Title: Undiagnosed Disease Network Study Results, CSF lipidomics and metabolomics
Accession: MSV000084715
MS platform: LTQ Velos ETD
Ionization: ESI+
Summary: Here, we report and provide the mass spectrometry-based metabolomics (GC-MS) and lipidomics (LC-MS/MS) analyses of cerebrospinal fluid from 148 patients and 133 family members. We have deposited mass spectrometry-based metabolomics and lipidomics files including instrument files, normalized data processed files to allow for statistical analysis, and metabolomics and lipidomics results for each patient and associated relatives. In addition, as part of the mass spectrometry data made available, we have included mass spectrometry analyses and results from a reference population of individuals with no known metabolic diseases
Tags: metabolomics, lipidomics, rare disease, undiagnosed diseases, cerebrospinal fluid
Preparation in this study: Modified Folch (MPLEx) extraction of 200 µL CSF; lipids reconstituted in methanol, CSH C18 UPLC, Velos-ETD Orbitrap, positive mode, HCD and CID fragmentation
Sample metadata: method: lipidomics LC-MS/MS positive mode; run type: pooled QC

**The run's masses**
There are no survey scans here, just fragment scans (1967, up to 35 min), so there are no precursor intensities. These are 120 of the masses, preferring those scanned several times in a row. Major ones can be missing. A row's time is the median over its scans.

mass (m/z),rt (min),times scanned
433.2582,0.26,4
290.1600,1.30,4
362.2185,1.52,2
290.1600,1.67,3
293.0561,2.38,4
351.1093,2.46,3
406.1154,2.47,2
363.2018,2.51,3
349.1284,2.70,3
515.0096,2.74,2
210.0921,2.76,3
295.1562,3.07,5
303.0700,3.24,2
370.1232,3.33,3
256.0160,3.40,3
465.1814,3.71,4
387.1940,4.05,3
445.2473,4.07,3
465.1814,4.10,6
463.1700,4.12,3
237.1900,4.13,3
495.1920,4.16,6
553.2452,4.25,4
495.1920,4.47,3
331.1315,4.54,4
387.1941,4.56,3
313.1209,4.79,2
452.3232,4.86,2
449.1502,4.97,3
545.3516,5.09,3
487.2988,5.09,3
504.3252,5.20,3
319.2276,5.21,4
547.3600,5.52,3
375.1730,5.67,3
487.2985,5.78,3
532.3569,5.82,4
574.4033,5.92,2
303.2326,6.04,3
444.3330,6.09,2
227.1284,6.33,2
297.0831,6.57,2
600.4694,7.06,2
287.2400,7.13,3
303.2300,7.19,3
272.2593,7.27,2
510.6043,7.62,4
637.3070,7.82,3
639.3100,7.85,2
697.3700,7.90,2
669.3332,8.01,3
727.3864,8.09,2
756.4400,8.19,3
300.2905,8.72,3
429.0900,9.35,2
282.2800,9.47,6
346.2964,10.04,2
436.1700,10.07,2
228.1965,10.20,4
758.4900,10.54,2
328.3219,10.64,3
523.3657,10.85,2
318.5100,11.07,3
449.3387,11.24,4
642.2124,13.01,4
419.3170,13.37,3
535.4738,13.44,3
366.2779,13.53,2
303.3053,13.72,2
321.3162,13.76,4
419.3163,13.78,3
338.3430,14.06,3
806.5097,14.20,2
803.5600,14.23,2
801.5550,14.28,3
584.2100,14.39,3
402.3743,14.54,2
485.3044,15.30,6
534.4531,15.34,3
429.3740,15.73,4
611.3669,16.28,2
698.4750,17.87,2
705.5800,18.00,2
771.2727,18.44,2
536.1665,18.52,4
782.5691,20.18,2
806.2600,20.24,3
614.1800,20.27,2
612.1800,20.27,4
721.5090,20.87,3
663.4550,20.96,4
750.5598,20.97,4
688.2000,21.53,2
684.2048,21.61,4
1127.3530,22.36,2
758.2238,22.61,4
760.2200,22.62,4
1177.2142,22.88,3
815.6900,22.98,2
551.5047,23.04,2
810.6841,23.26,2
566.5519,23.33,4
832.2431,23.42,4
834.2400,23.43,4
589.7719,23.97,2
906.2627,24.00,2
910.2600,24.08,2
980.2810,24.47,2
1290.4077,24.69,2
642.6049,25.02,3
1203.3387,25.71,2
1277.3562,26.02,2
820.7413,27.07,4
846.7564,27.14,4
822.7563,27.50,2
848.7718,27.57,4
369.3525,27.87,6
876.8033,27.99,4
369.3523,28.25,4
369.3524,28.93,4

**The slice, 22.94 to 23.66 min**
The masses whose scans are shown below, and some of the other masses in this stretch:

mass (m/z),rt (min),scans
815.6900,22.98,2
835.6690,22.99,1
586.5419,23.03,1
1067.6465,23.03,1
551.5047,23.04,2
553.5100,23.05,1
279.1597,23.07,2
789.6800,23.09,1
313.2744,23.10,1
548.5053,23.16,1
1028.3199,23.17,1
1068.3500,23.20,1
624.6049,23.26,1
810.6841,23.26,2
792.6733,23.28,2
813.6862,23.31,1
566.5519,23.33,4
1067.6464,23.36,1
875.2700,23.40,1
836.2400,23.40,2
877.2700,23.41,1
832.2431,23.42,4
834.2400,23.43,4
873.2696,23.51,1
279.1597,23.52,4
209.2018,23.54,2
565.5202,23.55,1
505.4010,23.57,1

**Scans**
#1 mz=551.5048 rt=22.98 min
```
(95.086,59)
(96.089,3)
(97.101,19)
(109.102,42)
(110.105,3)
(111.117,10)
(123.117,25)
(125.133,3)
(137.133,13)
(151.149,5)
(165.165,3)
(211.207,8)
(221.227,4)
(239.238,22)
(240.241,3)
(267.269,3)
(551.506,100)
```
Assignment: The ion is C35H67O4+. Class: Glycerolipids.
Annotated peaks:
  551.506 = precursor
  267.269 = C18H35O+
  239.238 = C16H31O+
  221.227 = C16H29+
  211.207 = C14H27O+
  165.165 = C12H21+
  151.149 = C11H19+
  137.133 = C10H17+
  125.133 = C9H17+
  123.117 = C9H15+
  111.117 = C8H15+
  109.102 = C8H13+
  97.101 = C7H13+
  95.086 = C7H11+

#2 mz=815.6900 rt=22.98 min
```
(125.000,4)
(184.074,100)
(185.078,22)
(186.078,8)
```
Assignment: A weak lead: SM 42:2;O2, C47H93N2O6P, [M+H]+. What was isolated is the M+2 isotope of that ion.

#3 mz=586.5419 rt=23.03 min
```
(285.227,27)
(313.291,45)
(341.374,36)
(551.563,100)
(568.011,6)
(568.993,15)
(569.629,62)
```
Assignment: Best ion formula, uncertain: C35H72NO5+. Some main peaks are unassigned, so the spectrum may be mixed.

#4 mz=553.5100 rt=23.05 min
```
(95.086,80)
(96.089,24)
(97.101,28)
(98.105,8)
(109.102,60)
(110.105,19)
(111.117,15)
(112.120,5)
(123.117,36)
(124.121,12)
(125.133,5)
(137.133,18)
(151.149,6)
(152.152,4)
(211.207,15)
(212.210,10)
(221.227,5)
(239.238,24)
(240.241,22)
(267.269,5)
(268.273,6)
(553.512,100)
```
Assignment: By mass alone: 151.149 C11H19+, 137.133 C10H17+, 125.133 C9H17+, 123.117 C9H15+, 111.117 C8H15+, 109.102 C8H13+, 97.101 C7H13+, 95.086 C7H11+. Formula candidates: C37H65N2O+ 0.15. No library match.

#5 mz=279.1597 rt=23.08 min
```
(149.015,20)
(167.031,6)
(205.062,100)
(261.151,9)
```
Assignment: The ion is C16H23O4+. This scan alone may not settle the call. Some main peaks are unassigned, so the spectrum may be mixed.

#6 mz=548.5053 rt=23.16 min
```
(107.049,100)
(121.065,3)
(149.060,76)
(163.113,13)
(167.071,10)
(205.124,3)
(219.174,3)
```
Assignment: [M+NH4]+ of C35H62O3; probably Irganox 1076, CCCCCCCCCCCCCCCCCCOC(=O)CCc1cc(C(C)(C)C)c(O)c(C(C)(C)C)c1 or a near isomer. Class: Fatty Acyls.
Annotated peaks:
  167.071 = C9H11O3+
  163.113 = C11H15O+
  149.060 = C9H9O2+
  107.049 = C7H7O+

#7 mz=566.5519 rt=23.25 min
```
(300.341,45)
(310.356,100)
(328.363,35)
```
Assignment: Best ion formula, uncertain: C36H72NO3+.

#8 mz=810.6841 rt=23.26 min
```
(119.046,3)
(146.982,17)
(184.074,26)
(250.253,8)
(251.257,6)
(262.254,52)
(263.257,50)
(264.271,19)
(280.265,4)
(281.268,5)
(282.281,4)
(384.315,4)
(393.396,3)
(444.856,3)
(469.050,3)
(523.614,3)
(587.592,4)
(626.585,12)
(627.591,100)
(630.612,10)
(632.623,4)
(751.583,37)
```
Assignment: The ion is C48H92NO8+.

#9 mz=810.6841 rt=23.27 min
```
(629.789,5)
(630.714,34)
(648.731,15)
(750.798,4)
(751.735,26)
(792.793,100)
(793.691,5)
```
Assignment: Best ion formula, uncertain: C48H92NO8+. Some main peaks are unassigned, so the spectrum may be mixed.

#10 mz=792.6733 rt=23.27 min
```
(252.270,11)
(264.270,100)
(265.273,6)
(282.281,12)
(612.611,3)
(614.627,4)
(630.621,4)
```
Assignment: Likely the lipid HexCer 42:2;O2 (C48H91NO8, [M+H-H2O]+).
Annotated peaks:
  614.627 = C42H80NO+
  282.281 = C18H36NO+
  264.270 = C18H34N+
  252.270 = C17H34N+

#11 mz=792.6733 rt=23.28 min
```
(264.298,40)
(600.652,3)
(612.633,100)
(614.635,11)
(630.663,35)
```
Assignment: A weak lead: HexCer 42:2;O2, C48H91NO8, [M+H-H2O]+. This scan alone may not settle the call.
Annotated peaks:
  612.633 = C39H82NO3+

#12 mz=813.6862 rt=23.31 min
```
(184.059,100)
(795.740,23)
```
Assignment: Best ion formula, uncertain: C47H94N2O6P+. This scan alone may not settle the call.

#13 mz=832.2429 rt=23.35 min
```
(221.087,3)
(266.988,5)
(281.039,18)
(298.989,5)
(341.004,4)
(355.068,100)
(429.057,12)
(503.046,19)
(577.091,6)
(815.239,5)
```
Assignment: Reads as siloxane background ion. This scan alone may not settle the call.

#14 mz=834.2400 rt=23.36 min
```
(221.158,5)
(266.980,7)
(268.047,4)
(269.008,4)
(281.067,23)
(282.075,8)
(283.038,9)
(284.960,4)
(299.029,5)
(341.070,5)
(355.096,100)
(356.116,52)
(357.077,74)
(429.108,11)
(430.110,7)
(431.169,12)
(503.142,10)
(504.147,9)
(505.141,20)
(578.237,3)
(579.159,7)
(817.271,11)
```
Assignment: Reads as siloxane background ion. This scan alone may not settle the call.

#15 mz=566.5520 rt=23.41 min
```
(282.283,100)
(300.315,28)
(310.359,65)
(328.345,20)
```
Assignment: Best ion formula, uncertain: C36H72NO3+. Some main peaks are unassigned, so the spectrum may be mixed.

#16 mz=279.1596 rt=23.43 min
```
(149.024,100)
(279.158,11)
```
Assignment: [M+H]+ of C16H22O4; a weak lead is Dibutyl phthalate, CCCCOC(=O)c1ccccc1C(=O)OCCCC or something close to it.
Annotated peaks:
  279.158 = precursor
  149.024 = C8H5O3+

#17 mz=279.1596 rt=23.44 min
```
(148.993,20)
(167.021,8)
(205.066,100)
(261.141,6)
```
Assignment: The ion is C16H23O4+. This scan alone may not settle the call. Some main peaks are unassigned, so the spectrum may be mixed.

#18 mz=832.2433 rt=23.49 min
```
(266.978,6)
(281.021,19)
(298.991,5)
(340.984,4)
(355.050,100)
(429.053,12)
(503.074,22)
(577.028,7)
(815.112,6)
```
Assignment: Reads as siloxane background ion. This scan alone may not settle the call.

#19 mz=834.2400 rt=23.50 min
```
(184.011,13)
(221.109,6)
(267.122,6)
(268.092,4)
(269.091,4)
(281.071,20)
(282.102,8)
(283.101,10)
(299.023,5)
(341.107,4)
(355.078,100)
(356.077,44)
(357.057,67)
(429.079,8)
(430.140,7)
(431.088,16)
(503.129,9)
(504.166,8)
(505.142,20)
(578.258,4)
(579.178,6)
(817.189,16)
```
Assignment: Reads as siloxane background ion. This scan alone may not settle the call.

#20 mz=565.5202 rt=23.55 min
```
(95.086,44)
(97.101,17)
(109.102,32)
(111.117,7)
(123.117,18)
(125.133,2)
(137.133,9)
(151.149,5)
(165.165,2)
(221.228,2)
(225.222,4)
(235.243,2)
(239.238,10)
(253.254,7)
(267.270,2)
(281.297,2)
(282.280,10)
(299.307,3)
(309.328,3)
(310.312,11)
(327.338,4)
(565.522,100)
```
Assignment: Best ion formula, uncertain: C36H69O4+.
Annotated peaks:
  565.522 = precursor
  267.270 = C18H35O+
  253.254 = C17H33O+
  239.238 = C16H31O+
  235.243 = C17H31+
  225.222 = C15H29O+
  221.228 = C16H29+
  165.165 = C12H21+
  151.149 = C11H19+
  137.133 = C10H17+
  125.133 = C9H17+
  123.117 = C9H15+
  111.117 = C8H15+
  109.102 = C8H13+
  97.101 = C7H13+
  95.086 = C7H11+

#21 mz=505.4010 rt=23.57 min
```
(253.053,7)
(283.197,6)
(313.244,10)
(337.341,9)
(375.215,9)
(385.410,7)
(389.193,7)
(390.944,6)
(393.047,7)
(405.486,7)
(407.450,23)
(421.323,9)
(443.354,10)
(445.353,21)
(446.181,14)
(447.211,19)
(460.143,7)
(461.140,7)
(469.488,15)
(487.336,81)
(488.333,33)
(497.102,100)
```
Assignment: Best ion formula, uncertain: C30H53N2O4+. This scan alone may not settle the call.

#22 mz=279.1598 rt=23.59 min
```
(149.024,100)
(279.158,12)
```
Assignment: Ion C16H23O4+, likely [M+H]+ of C16H22O4; structure open. Class: Benzene and substituted derivatives. This scan alone may not settle the call.
Candidates for C16H22O4 [M+H]+, with the chance of each:
  Dibutyl phthalate, CCCCOC(=O)c1ccccc1C(=O)OCCCC 27%
  Octyl hydrogen phthalate, CCCCCCCCOC(=O)c1ccccc1C(=O)O 7%
  Diisobutyl phthalate, CC(C)COC(=O)c1ccccc1C(=O)OCC(C)C 6%
  something else 60%
Annotated peaks:
  279.158 = precursor
  149.024 = C8H5O3+

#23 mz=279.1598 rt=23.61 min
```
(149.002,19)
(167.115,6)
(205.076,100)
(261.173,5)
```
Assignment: The ion is C16H23O4+. This scan alone may not settle the call. Some main peaks are unassigned, so the spectrum may be mixed.

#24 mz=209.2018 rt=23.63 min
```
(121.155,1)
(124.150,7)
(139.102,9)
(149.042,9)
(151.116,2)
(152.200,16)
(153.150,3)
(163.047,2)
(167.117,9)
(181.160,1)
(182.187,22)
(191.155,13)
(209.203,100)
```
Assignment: The ion is C13H25N2+. This scan alone may not settle the call.

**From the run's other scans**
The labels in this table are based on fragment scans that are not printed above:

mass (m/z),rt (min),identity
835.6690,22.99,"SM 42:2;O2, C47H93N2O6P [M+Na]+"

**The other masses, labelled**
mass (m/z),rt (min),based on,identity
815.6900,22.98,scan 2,perhaps an isotope peak of C47H94N2O6P+
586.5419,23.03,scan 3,tentatively C35H72NO5+ (the spectrum may be mixed)
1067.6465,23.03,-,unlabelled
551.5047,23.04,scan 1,C35H67O4+
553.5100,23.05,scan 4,unlabelled
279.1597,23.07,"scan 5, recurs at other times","probably C16H23O4+ (the spectrum may be mixed) (perhaps background, or a peak's tail)"
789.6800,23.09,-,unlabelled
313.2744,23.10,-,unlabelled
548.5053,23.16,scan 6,"likely Irganox 1076 or an isomer, C35H62O3 [M+NH4]+, usually a lab contaminant"
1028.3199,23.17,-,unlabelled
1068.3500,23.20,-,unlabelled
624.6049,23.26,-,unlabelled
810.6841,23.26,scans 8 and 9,probably C48H92NO8+
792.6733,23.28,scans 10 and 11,"likely HexCer 42:2;O2, C48H91NO8 [M+H-H2O]+"
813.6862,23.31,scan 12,tentatively C47H94N2O6P+
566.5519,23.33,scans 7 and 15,tentatively C36H72NO3+
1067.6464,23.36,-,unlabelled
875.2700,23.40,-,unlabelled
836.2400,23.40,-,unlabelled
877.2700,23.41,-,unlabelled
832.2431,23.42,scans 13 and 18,probably a siloxane background ion
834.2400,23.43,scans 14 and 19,probably a siloxane background ion
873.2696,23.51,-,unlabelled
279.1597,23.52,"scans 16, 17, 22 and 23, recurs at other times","tentatively Dibutyl phthalate or an isomer, C16H22O4 [M+H]+, usually a lab contaminant (perhaps background, or a peak's tail)"
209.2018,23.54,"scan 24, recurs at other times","probably C13H25N2+ (perhaps background, or a peak's tail)"
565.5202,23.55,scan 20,tentatively C36H69O4+
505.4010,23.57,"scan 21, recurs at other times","tentatively C30H53N2O4+ (perhaps background, or a peak's tail)"